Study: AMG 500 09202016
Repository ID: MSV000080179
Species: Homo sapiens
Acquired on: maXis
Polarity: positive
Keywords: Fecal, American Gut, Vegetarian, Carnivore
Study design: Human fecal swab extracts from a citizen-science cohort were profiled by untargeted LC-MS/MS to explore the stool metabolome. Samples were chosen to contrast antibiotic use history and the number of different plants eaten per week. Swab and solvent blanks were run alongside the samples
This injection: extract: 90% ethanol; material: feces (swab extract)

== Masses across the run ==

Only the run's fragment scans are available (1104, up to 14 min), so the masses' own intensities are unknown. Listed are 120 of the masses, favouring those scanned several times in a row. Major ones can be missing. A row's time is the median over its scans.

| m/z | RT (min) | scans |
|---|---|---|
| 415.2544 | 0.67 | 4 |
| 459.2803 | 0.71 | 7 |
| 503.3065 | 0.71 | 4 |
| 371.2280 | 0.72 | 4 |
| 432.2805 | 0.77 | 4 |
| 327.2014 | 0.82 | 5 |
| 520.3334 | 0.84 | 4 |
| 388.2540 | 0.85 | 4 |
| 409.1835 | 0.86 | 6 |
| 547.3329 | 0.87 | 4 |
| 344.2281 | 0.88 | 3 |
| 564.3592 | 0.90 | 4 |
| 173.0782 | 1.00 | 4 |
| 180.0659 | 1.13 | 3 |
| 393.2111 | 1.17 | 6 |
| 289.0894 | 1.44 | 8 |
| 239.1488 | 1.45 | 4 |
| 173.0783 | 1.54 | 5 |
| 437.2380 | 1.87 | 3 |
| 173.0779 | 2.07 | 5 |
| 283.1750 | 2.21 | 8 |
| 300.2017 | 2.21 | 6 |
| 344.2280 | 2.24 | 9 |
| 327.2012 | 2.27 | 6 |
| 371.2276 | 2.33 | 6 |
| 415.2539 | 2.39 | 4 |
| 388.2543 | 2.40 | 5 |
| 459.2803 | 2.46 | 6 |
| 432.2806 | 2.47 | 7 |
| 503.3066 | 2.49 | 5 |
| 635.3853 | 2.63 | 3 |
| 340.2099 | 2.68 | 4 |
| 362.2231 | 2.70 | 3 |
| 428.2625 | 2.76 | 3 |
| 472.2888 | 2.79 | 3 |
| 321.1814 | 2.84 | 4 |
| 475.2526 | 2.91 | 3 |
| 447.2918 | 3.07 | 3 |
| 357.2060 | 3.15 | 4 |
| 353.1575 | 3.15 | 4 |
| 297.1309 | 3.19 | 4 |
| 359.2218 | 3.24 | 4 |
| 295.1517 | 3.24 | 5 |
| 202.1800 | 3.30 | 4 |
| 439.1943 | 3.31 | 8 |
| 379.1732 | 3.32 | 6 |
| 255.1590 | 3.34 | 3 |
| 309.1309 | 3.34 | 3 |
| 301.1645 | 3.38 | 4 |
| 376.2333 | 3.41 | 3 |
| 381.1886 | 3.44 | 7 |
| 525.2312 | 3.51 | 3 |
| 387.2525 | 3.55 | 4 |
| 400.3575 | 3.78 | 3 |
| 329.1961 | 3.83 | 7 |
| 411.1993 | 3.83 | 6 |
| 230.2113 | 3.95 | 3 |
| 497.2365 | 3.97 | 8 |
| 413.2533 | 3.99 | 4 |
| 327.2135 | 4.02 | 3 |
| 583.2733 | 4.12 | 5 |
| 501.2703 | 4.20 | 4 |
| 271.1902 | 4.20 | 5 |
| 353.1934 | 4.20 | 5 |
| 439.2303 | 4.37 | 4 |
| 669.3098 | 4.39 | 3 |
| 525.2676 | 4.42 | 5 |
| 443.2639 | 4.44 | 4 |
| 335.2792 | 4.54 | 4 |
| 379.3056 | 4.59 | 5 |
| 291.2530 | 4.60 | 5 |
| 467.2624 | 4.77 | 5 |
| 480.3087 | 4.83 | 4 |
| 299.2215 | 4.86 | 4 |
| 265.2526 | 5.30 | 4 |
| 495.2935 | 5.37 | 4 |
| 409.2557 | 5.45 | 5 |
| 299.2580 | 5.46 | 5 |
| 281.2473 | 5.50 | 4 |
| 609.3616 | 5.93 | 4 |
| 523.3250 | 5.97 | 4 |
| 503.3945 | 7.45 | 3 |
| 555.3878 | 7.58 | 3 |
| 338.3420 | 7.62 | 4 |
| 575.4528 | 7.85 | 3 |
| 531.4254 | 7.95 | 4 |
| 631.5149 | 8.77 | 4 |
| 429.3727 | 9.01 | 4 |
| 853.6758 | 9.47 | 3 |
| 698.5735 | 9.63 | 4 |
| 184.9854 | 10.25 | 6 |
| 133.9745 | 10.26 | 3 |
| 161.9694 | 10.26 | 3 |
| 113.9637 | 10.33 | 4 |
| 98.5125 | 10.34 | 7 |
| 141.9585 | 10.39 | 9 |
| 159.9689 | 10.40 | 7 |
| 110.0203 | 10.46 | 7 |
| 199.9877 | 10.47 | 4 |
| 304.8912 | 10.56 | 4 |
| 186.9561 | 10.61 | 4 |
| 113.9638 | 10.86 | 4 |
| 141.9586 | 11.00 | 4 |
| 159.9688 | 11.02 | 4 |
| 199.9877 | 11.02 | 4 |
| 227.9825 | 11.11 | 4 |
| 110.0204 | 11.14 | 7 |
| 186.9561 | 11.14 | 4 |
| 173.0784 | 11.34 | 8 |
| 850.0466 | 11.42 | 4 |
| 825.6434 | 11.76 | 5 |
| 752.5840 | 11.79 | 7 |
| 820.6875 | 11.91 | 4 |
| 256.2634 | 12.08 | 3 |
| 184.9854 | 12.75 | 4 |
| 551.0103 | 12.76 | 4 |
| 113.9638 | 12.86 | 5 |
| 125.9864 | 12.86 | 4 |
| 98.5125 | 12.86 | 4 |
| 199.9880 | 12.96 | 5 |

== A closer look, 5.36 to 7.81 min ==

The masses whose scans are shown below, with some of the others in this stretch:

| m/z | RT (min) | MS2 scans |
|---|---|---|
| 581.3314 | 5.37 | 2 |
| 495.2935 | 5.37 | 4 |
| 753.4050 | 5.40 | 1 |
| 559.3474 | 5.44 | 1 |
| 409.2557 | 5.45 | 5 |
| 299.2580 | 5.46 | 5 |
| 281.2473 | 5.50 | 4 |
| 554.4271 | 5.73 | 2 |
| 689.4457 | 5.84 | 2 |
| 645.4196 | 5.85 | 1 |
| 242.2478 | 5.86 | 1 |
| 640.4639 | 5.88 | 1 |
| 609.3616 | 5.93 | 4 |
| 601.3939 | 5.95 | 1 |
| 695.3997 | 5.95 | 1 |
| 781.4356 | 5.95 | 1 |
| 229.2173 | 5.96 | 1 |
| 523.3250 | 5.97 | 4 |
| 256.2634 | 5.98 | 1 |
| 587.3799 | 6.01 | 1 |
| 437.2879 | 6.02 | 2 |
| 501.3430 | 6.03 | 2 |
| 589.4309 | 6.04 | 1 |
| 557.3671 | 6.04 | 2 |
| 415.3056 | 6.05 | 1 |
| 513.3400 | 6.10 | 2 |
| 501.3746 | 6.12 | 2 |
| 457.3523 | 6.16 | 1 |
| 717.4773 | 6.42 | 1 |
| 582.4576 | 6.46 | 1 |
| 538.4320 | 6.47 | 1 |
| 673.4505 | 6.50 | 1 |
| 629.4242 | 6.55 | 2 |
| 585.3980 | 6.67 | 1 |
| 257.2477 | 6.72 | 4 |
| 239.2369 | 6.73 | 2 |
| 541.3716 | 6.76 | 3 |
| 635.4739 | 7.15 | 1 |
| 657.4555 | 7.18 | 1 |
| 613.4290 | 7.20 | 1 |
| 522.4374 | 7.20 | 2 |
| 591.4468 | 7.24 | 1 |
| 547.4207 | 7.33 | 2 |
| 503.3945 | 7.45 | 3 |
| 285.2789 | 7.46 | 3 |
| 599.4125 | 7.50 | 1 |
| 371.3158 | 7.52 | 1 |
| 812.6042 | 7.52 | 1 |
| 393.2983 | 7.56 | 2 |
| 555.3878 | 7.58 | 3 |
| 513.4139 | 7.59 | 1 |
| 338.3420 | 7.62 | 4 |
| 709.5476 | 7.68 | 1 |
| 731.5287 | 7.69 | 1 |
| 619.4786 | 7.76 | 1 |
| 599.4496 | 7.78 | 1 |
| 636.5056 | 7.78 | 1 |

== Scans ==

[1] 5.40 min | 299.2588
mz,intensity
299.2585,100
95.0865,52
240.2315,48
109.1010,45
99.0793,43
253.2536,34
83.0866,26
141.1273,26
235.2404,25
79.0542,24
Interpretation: Ion formula C18H35O3+; adduct and structure open. A better scan would help confirm this.

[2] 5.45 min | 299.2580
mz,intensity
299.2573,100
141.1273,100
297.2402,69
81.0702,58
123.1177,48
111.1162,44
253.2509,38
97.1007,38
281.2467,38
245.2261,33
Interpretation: Ion formula C18H35O3+; adduct and structure open. Estimated probability 0.99.
Chance of each structure for C18H34O3 [M+H]+: FA 18:1+1O, CCCCCCCCC1OC1CCCCCCCC(=O)O: 0.19; 10-Oxooctadecanoic acid, CCCCCCCCC(=O)CCCCCCCCC(=O)O: 0.09; something else: 0.72
Fragment ions: 299.2573 precursor; 281.2467 C18H33O2+; 245.2261 C18H29+; 141.1273 C9H17O+; 123.1177 C9H15+; 111.1162 C8H15+; 97.1007 C7H13+; 81.0702 C6H9+

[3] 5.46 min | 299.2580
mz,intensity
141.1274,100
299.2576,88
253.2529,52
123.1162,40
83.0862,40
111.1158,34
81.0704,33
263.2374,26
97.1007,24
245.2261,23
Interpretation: Ion C18H35O3+, likely [M+H]+ of C18H34O3; structure open. Estimated probability 0.87.
Chance of each structure for C18H34O3 [M+H]+: 10-Oxooctadecanoic acid, CCCCCCCCC(=O)CCCCCCCCC(=O)O: 0.26; FA 18:1+1O, CCCCCCCCC1OC1CCCCCCCC(=O)O: 0.05; something else: 0.69
Fragment ions: 299.2576 precursor; 263.2374 C18H31O+; 253.2529 C17H33O+; 245.2261 C18H29+; 141.1274 C9H17O+; 123.1162 C9H15+; 97.1007 C7H13+; 83.0862 C6H11+; 81.0704 C6H9+

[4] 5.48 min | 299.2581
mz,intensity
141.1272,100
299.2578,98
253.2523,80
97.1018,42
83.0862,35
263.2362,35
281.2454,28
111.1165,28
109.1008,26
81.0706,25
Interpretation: Ion C18H35O3+, likely [M+H]+ of C18H34O3; structure open. Estimated probability 0.88. Class: Fatty Acyls.
Chance of each structure for C18H34O3 [M+H]+: 10-Oxooctadecanoic acid, CCCCCCCCC(=O)CCCCCCCCC(=O)O: 0.26; FA 18:1+1O, CCCCCCCCC1OC1CCCCCCCC(=O)O: 0.05; something else: 0.69
Fragment ions: 299.2578 precursor; 263.2362 C18H31O+; 253.2523 C17H33O+; 141.1272 C9H17O+; 111.1165 C8H15+; 109.1008 C8H13+; 97.1018 C7H13+; 83.0862 C6H11+; 81.0706 C6H9+

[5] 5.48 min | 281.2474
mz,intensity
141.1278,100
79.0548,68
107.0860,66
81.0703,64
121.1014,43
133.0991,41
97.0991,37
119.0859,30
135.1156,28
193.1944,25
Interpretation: Elutes with scan 3, and together they fit one molecule, C18H34O3, as [M+H]+ there and [M+H-H2O]+ here. The ion is then C18H33O2+.
Fragment ions: 193.1944 C14H25+; 141.1278 C9H17O+; 121.1014 C9H13+; 119.0859 C9H11+; 107.0860 C8H11+; 81.0703 C6H9+; 79.0548 C6H7+

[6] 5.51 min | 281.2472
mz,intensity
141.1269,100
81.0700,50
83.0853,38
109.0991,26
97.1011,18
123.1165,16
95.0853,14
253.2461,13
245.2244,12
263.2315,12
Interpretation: Elutes with scan 3, and the two masses fit one molecule, C18H34O3, as [M+H]+ there and [M+H-H2O]+ here. The ion is then C18H33O2+.
Fragment ions: 141.1269 C9H17O+; 123.1165 C9H15+; 97.1011 C7H13+; 95.0853 C7H11+; 83.0853 C6H11+; 81.0700 C6H9+

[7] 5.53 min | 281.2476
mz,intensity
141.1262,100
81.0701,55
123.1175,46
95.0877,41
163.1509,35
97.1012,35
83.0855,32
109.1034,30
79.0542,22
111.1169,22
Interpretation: Elutes with scan 3, and the two masses fit one molecule, C18H34O3, as [M+H]+ there and [M+H-H2O]+ here. That would make the ion C18H33O2+.

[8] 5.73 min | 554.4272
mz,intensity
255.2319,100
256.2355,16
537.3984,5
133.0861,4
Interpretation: Likely CCCCCCCCCCCCCC(=O)OCCOCCOCCOCCOCCOCCOCCO or a close isomer (C28H56O9, [M+NH4]+). Estimated probability 0.74. Class: Fatty Acyls.
Fragment ions: 537.3984 C28H57O9+; 255.2319 C16H31O2+; 133.0861 C6H13O3+

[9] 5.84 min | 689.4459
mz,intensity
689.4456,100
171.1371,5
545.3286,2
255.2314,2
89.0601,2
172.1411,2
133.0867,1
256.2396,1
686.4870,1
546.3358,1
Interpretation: Ion C34H66NaO12+, likely [M+Na]+ of C34H66O12; structure open. Estimated probability 0.79.
Chance of each structure for C34H66O12 [M+Na]+: CCCCCCCC(=O)OCCOCCOCCOCCOCCOCCOCCOCCOCCOC(=O)CCCCCCC: 0.29; CCCCC(CC)C(=O)OCCOCCOCCOCCOCCOCCOCCOCCOCCOC(=O)C(CC)CCCC: 0.17; CCCCCCCC(=O)OCCOCCOCCOCCOCCOCCOCCOCCOCCOC(=O)C(CC)CCCC: 0.15; something else: 0.39
Fragment ions: 689.4456 precursor; 545.3286 C26H50NaO10+; 255.2314 C16H31O2+; 171.1371 C10H19O2+; 133.0867 C6H13O3+; 89.0601 C4H9O2+

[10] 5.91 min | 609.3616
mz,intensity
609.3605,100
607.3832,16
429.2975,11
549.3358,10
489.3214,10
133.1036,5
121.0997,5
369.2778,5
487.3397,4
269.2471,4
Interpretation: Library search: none. No formula scored well. Precursor loses C6H12O6 to 429.2975.

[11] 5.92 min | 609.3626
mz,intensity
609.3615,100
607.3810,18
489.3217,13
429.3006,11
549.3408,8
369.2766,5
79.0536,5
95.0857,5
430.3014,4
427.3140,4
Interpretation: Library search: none. No formula scored well. Precursor loses C2H4O2 to 549.3408, C6H12O6 to 429.3006. Low-mass fragments fit 95.0857 C7H11+.

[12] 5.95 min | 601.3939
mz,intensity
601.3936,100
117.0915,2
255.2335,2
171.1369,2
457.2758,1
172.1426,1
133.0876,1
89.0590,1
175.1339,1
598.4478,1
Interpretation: Ion formula probably C30H58NaO10+. A better scan would help confirm this.

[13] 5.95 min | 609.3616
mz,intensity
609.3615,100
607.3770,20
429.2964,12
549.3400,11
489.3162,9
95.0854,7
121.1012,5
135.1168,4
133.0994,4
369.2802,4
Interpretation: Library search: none. No formula scored well. Precursor loses C2H4O2 to 549.3400. Low-mass fragments fit 135.1168 C10H15+, 121.1012 C9H13+, 95.0854 C7H11+.

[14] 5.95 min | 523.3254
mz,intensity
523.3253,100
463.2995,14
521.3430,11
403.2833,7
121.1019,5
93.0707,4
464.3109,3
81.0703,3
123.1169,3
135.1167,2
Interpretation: Ion formula probably C27H48NaO8+. A better scan would help confirm this.

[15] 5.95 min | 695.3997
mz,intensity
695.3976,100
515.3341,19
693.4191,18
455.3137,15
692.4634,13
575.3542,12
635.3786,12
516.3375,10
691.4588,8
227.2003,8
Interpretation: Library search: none. No formula scored well. Precursor loses C2H4O2 to 635.3786.

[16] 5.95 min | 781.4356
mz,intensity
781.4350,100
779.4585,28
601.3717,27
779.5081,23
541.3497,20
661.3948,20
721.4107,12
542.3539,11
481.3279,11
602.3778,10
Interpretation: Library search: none. No formula scored well. Precursor loses C6H12O6 to 601.3717.

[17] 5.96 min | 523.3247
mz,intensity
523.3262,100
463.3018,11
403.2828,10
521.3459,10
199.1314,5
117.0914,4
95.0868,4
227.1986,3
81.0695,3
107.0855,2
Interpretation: Ion formula probably C27H48NaO8+. Estimated probability 0.61.
Chance of each structure for C27H48O8 [M+Na]+: 2,3-diacetyloxypropyl 12-acetyloxyoctadecanoate, CCCCCCC(CCCCCCCCCCC(=O)OCC(COC(C)=O)OC(C)=O)OC(C)=O: 0.38; something else: 0.62
Fragment ions: 523.3262 precursor; 463.3018 C25H44NaO6+; 403.2828 C23H40NaO4+; 199.1314 C9H20NaO3+; 117.0914 C6H13O2+; 107.0855 C8H11+; 81.0695 C6H9+

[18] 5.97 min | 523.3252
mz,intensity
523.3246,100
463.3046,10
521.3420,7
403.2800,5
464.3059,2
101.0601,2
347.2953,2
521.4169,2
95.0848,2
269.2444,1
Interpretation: Ion formula probably C27H48NaO8+. A better scan would help confirm this.

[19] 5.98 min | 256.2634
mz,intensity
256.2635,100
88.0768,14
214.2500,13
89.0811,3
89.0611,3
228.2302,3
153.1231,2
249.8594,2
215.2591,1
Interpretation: Ion formula probably C16H34NO+.

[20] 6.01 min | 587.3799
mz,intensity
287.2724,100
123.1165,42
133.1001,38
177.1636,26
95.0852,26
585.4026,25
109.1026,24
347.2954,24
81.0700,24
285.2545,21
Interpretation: Ion formula probably C31H55O10+. Estimated probability 0.63.
Fragment ions: 347.2954 C23H39O2+; 287.2724 C21H35+; 177.1636 C13H21+; 123.1165 C9H15+; 95.0852 C7H11+; 81.0700 C6H9+

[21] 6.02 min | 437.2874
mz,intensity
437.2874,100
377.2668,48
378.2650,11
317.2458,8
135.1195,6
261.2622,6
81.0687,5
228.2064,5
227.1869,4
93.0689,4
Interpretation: Ion formula probably C23H42NaO6+. Estimated probability 0.84.
Fragment ions: 437.2874 precursor; 377.2668 C21H38NaO4+; 317.2458 C19H34NaO2+

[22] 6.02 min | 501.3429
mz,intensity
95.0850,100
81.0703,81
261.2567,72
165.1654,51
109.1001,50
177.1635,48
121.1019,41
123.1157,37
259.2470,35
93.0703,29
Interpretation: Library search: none. No formula scored well. Low-mass fragments fit 93.0703 C7H9+, 81.0703 C6H9+.

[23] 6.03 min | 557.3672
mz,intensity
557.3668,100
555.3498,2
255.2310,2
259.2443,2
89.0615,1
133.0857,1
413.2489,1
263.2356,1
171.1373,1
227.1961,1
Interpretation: Ion formula probably C28H54NaO9+. Estimated probability 0.66.
Fragment ions: 557.3668 precursor; 263.2356 C16H32NaO+; 255.2310 C16H31O2+; 171.1373 C10H19O2+; 133.0857 C6H13O3+

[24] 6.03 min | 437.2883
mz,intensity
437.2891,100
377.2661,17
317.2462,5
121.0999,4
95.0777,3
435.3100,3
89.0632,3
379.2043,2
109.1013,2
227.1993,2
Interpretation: Ion formula probably C23H42NaO6+. A better scan would help confirm this. Estimated probability 0.82.
Fragment ions: 437.2891 precursor; 377.2661 C21H38NaO4+; 317.2462 C19H34NaO2+; 109.1013 C8H13+

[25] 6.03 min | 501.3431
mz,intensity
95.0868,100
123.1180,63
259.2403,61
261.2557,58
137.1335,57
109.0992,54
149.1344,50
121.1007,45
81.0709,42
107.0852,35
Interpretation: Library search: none. No formula scored well. Low-mass fragments fit 121.1007 C9H13+, 107.0852 C8H11+.

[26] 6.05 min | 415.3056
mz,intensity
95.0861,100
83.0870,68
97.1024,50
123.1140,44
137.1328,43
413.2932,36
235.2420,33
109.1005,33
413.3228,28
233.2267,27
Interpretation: Ion formula probably C23H43O6+. This ion alone may not settle the call.

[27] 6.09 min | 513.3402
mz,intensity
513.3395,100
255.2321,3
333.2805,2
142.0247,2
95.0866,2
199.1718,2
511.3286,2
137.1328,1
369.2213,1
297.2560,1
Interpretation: Ion formula C26H50NaO8+; adduct and structure open. A better scan would help confirm this.

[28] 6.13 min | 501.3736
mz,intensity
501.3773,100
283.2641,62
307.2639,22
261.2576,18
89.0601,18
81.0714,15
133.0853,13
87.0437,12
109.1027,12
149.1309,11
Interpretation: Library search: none. No formula scored well. Low-mass fragments fit 89.0601 C4H9O2+, 87.0437 C4H7O2+.

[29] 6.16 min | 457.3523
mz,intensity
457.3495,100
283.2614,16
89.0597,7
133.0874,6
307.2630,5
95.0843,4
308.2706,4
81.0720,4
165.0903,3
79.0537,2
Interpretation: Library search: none. No formula scored well. Low-mass fragments fit 89.0597 C4H9O2+, 79.0537 C6H7+.

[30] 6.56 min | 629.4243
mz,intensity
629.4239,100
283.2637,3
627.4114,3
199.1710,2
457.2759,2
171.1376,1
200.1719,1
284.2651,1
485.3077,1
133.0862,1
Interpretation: Ion C32H62NaO10+, likely [M+Na]+ of C32H62O10; structure open. Estimated probability 0.96. Class: Fatty Acyls.
Chance of each structure for C32H62O10 [M+Na]+: CCCCCCCCCC(=O)OCCOCCOCCOCCOCCOCCOCCOC(=O)CCCCCCC: 0.49; CCCCCCCCCC(=O)OCCOCCOCCOCCOCCOCCOCCOC(=O)C(CC)CCCC: 0.21; something else: 0.30
Fragment ions: 629.4239 precursor; 485.3077 C24H46NaO8+; 457.2759 C22H42NaO8+; 283.2637 C18H35O2+; 171.1376 C10H19O2+; 133.0862 C6H13O3+

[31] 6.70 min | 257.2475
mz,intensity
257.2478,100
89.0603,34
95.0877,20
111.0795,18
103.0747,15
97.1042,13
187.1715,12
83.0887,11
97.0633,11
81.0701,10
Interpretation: Ion formula C16H33O2+; adduct and structure open.

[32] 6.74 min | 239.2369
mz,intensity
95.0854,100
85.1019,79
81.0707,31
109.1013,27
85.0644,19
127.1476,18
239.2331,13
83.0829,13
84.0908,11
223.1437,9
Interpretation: Ion formula C16H31O+; adduct and structure open. Estimated probability 1.00. Class: Fatty Acyls.
Fragment ions: 127.1476 C9H19+; 109.1013 C8H13+; 95.0854 C7H11+; 85.1019 C6H13+; 85.0644 C5H9O+; 81.0707 C6H9+

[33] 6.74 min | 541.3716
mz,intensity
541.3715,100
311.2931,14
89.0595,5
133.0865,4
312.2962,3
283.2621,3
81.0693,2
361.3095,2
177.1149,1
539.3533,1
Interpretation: Ion formula C28H54NaO8+; adduct and structure open. A better scan would help confirm this.

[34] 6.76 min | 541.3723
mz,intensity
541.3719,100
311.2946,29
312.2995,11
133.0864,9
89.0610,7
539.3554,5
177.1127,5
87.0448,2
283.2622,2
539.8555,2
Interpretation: Ion formula probably C28H54NaO8+. Estimated probability 0.68.
Fragment ions: 541.3719 precursor; 311.2946 C20H39O2+; 87.0448 C4H7O2+

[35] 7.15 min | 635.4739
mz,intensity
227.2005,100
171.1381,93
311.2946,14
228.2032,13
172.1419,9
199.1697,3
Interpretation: [M+H]+ of C34H66O10; a weak lead is CCCCCCCCCCCC(=O)OCCOCCOCCOCCOCCOCCOCCOC(=O)CCCCCCC or something close to it. Estimated probability 0.69.
Fragment ions: 311.2946 C20H39O2+; 227.2005 C14H27O2+; 171.1381 C10H19O2+

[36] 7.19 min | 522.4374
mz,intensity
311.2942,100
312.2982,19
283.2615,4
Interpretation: Ion formula C28H60NO7+; adduct and structure open. Some main peaks are unassigned, so the spectrum may be mixed.

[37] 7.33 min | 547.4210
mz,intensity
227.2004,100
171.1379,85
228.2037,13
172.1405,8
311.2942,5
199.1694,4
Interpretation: [M+H]+ of C30H58O8; a weak lead is CCCCCCCCCCCC(=O)OCCOCCOCCOCCOCCOC(=O)CCCCCCC or something close to it. Estimated probability 0.70.
Fragment ions: 311.2942 C20H39O2+; 227.2004 C14H27O2+; 171.1379 C10H19O2+

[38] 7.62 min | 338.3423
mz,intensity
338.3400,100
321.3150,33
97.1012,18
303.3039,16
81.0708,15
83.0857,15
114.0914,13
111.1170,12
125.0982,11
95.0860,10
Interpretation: Ion C22H44NO+, likely [M+H]+ of C22H43NO; structure open. Estimated probability 0.97. Class: Fatty Acyls.
Fragment ions: 338.3400 precursor; 321.3150 C22H41O+; 303.3039 C22H39+; 114.0914 C6H12NO+; 111.1170 C8H15+; 97.1012 C7H13+; 95.0860 C7H11+; 83.0857 C6H11+; 81.0708 C6H9+

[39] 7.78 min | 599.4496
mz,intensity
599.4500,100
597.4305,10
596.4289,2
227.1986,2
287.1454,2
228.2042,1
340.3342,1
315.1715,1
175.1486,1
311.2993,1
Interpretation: Ion formula probably C32H64NaO8+. This ion alone may not settle the call.

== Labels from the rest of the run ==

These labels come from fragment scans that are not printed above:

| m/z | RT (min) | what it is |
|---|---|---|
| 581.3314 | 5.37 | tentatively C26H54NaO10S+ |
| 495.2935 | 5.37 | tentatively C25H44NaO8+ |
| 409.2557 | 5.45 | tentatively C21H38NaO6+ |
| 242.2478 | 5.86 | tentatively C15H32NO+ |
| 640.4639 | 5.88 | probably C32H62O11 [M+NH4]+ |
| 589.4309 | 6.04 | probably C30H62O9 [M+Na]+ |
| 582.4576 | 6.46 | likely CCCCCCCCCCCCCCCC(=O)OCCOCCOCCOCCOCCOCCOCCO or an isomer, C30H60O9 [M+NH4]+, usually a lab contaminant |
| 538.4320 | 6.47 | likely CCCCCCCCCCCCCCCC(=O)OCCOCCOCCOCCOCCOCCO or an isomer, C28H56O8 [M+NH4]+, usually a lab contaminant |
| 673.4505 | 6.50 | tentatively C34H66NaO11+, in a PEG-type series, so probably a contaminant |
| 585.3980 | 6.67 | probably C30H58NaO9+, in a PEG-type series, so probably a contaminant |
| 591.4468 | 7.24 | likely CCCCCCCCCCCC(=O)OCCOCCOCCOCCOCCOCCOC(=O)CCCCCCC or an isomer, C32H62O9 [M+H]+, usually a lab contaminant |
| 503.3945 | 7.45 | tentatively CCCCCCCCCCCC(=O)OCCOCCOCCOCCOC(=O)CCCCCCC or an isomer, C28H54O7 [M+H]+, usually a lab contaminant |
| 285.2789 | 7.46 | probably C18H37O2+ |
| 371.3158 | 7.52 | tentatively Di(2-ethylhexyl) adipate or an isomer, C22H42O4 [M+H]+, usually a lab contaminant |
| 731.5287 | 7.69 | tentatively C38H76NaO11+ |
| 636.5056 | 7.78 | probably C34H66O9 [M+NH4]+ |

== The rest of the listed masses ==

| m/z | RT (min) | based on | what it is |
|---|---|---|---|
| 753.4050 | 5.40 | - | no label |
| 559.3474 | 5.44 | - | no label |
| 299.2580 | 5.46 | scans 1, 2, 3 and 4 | probably C18H34O3 [M+H]+ |
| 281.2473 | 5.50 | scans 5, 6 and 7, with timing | probably [M+H-H2O]+ of the molecule that gives 299.2580 (C18H34O3) |
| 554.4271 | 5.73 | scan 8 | likely CCCCCCCCCCCCCC(=O)OCCOCCOCCOCCOCCOCCOCCO or an isomer, C28H56O9 [M+NH4]+, usually a lab contaminant |
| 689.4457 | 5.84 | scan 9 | probably C34H66O12 [M+Na]+, in a PEG-type series, so probably a contaminant |
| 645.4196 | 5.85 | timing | probably [M+Na]+ of the molecule that gives 640.4639 (C32H62O11) |
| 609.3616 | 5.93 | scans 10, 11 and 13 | no label |
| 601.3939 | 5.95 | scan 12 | tentatively C30H58NaO10+, in a PEG-type series, so probably a contaminant |
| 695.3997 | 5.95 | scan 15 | no label |
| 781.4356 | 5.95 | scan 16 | no label |
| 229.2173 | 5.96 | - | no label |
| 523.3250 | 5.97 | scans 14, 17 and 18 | tentatively C27H48NaO8+ |
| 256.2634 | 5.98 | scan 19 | tentatively C16H34NO+ |
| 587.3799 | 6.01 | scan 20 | tentatively C31H55O10+ |
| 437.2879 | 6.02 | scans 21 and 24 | tentatively C23H42NaO6+ |
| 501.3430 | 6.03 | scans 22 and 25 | no label |
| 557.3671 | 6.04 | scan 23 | tentatively C28H54NaO9+, in a PEG-type series, so probably a contaminant |
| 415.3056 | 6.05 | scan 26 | tentatively C23H43O6+ |
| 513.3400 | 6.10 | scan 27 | probably C26H50NaO8+, in a PEG-type series, so probably a contaminant |
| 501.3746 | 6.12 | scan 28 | no label |
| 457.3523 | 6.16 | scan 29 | no label |
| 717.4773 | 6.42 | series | likely a PEG-type polymer or detergent, one of a series 44.026 Da apart in neutral mass |
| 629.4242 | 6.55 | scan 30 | probably C32H62O10 [M+Na]+, in a PEG-type series, so probably a contaminant |
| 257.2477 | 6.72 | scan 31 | probably C16H33O2+ |
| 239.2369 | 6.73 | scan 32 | C16H31O+ |
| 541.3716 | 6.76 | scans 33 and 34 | probably C28H54NaO8+, in a PEG-type series, so probably a contaminant |
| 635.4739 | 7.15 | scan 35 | tentatively CCCCCCCCCCCC(=O)OCCOCCOCCOCCOCCOCCOCCOC(=O)CCCCCCC or an isomer, C34H66O10 [M+H]+, usually a lab contaminant |
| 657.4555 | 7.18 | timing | probably [M+Na]+ of the molecule that gives 635.4739 (C34H66O10), usually a lab contaminant |
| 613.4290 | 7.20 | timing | probably [M+Na]+ of the molecule that gives 591.4468 (C32H62O9), usually a lab contaminant |
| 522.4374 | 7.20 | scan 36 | probably C28H60NO7+ (the spectrum may be mixed) |
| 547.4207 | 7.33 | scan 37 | tentatively CCCCCCCCCCCC(=O)OCCOCCOCCOCCOCCOC(=O)CCCCCCC or an isomer, C30H58O8 [M+H]+, usually a lab contaminant |
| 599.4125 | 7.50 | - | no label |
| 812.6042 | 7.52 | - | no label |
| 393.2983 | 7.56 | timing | probably [M+Na]+ of the molecule that gives 371.3158 (tentatively Di(2-ethylhexyl) adipate or an isomer), usually a lab contaminant |
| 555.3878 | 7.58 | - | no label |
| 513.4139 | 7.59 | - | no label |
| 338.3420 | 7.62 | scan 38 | probably C22H43NO [M+H]+ |
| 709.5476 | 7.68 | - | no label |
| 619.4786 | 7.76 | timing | probably [M+H]+ of the molecule that gives 636.5056 (C34H66O9) |
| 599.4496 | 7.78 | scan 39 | tentatively C32H64NaO8+ |

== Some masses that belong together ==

- At 5.46 min, 2 masses probably come from one molecule, C18H34O3: 299.2580 [M+H]+ and 281.2473 [M+H-H2O]+.
- At 5.88 min, 2 masses probably come from one molecule, C32H62O11: 640.4639 [M+NH4]+ and 645.4196 [M+Na]+.
- At 7.15 min, 2 masses probably come from one molecule, tentatively CCCCCCCCCCCC(=O)OCCOCCOCCOCCOCCOCCOCCOC(=O)CCCCCCC or an isomer (C34H66O10), usually a lab contaminant: 635.4739 [M+H]+ and 657.4555 [M+Na]+.
- At 7.24 min, 2 masses probably come from one molecule, likely CCCCCCCCCCCC(=O)OCCOCCOCCOCCOCCOCCOC(=O)CCCCCCC or an isomer (C32H62O9), usually a lab contaminant: 591.4468 [M+H]+ and 613.4290 [M+Na]+.
- At 7.52 min, 2 masses probably come from one molecule, tentatively Di(2-ethylhexyl) adipate or an isomer (C22H42O4), usually a lab contaminant: 371.3158 [M+H]+ and 393.2983 [M+Na]+.
- At 7.78 min, 2 masses probably come from one molecule, C34H66O9: 636.5056 [M+NH4]+ and 619.4786 [M+H]+.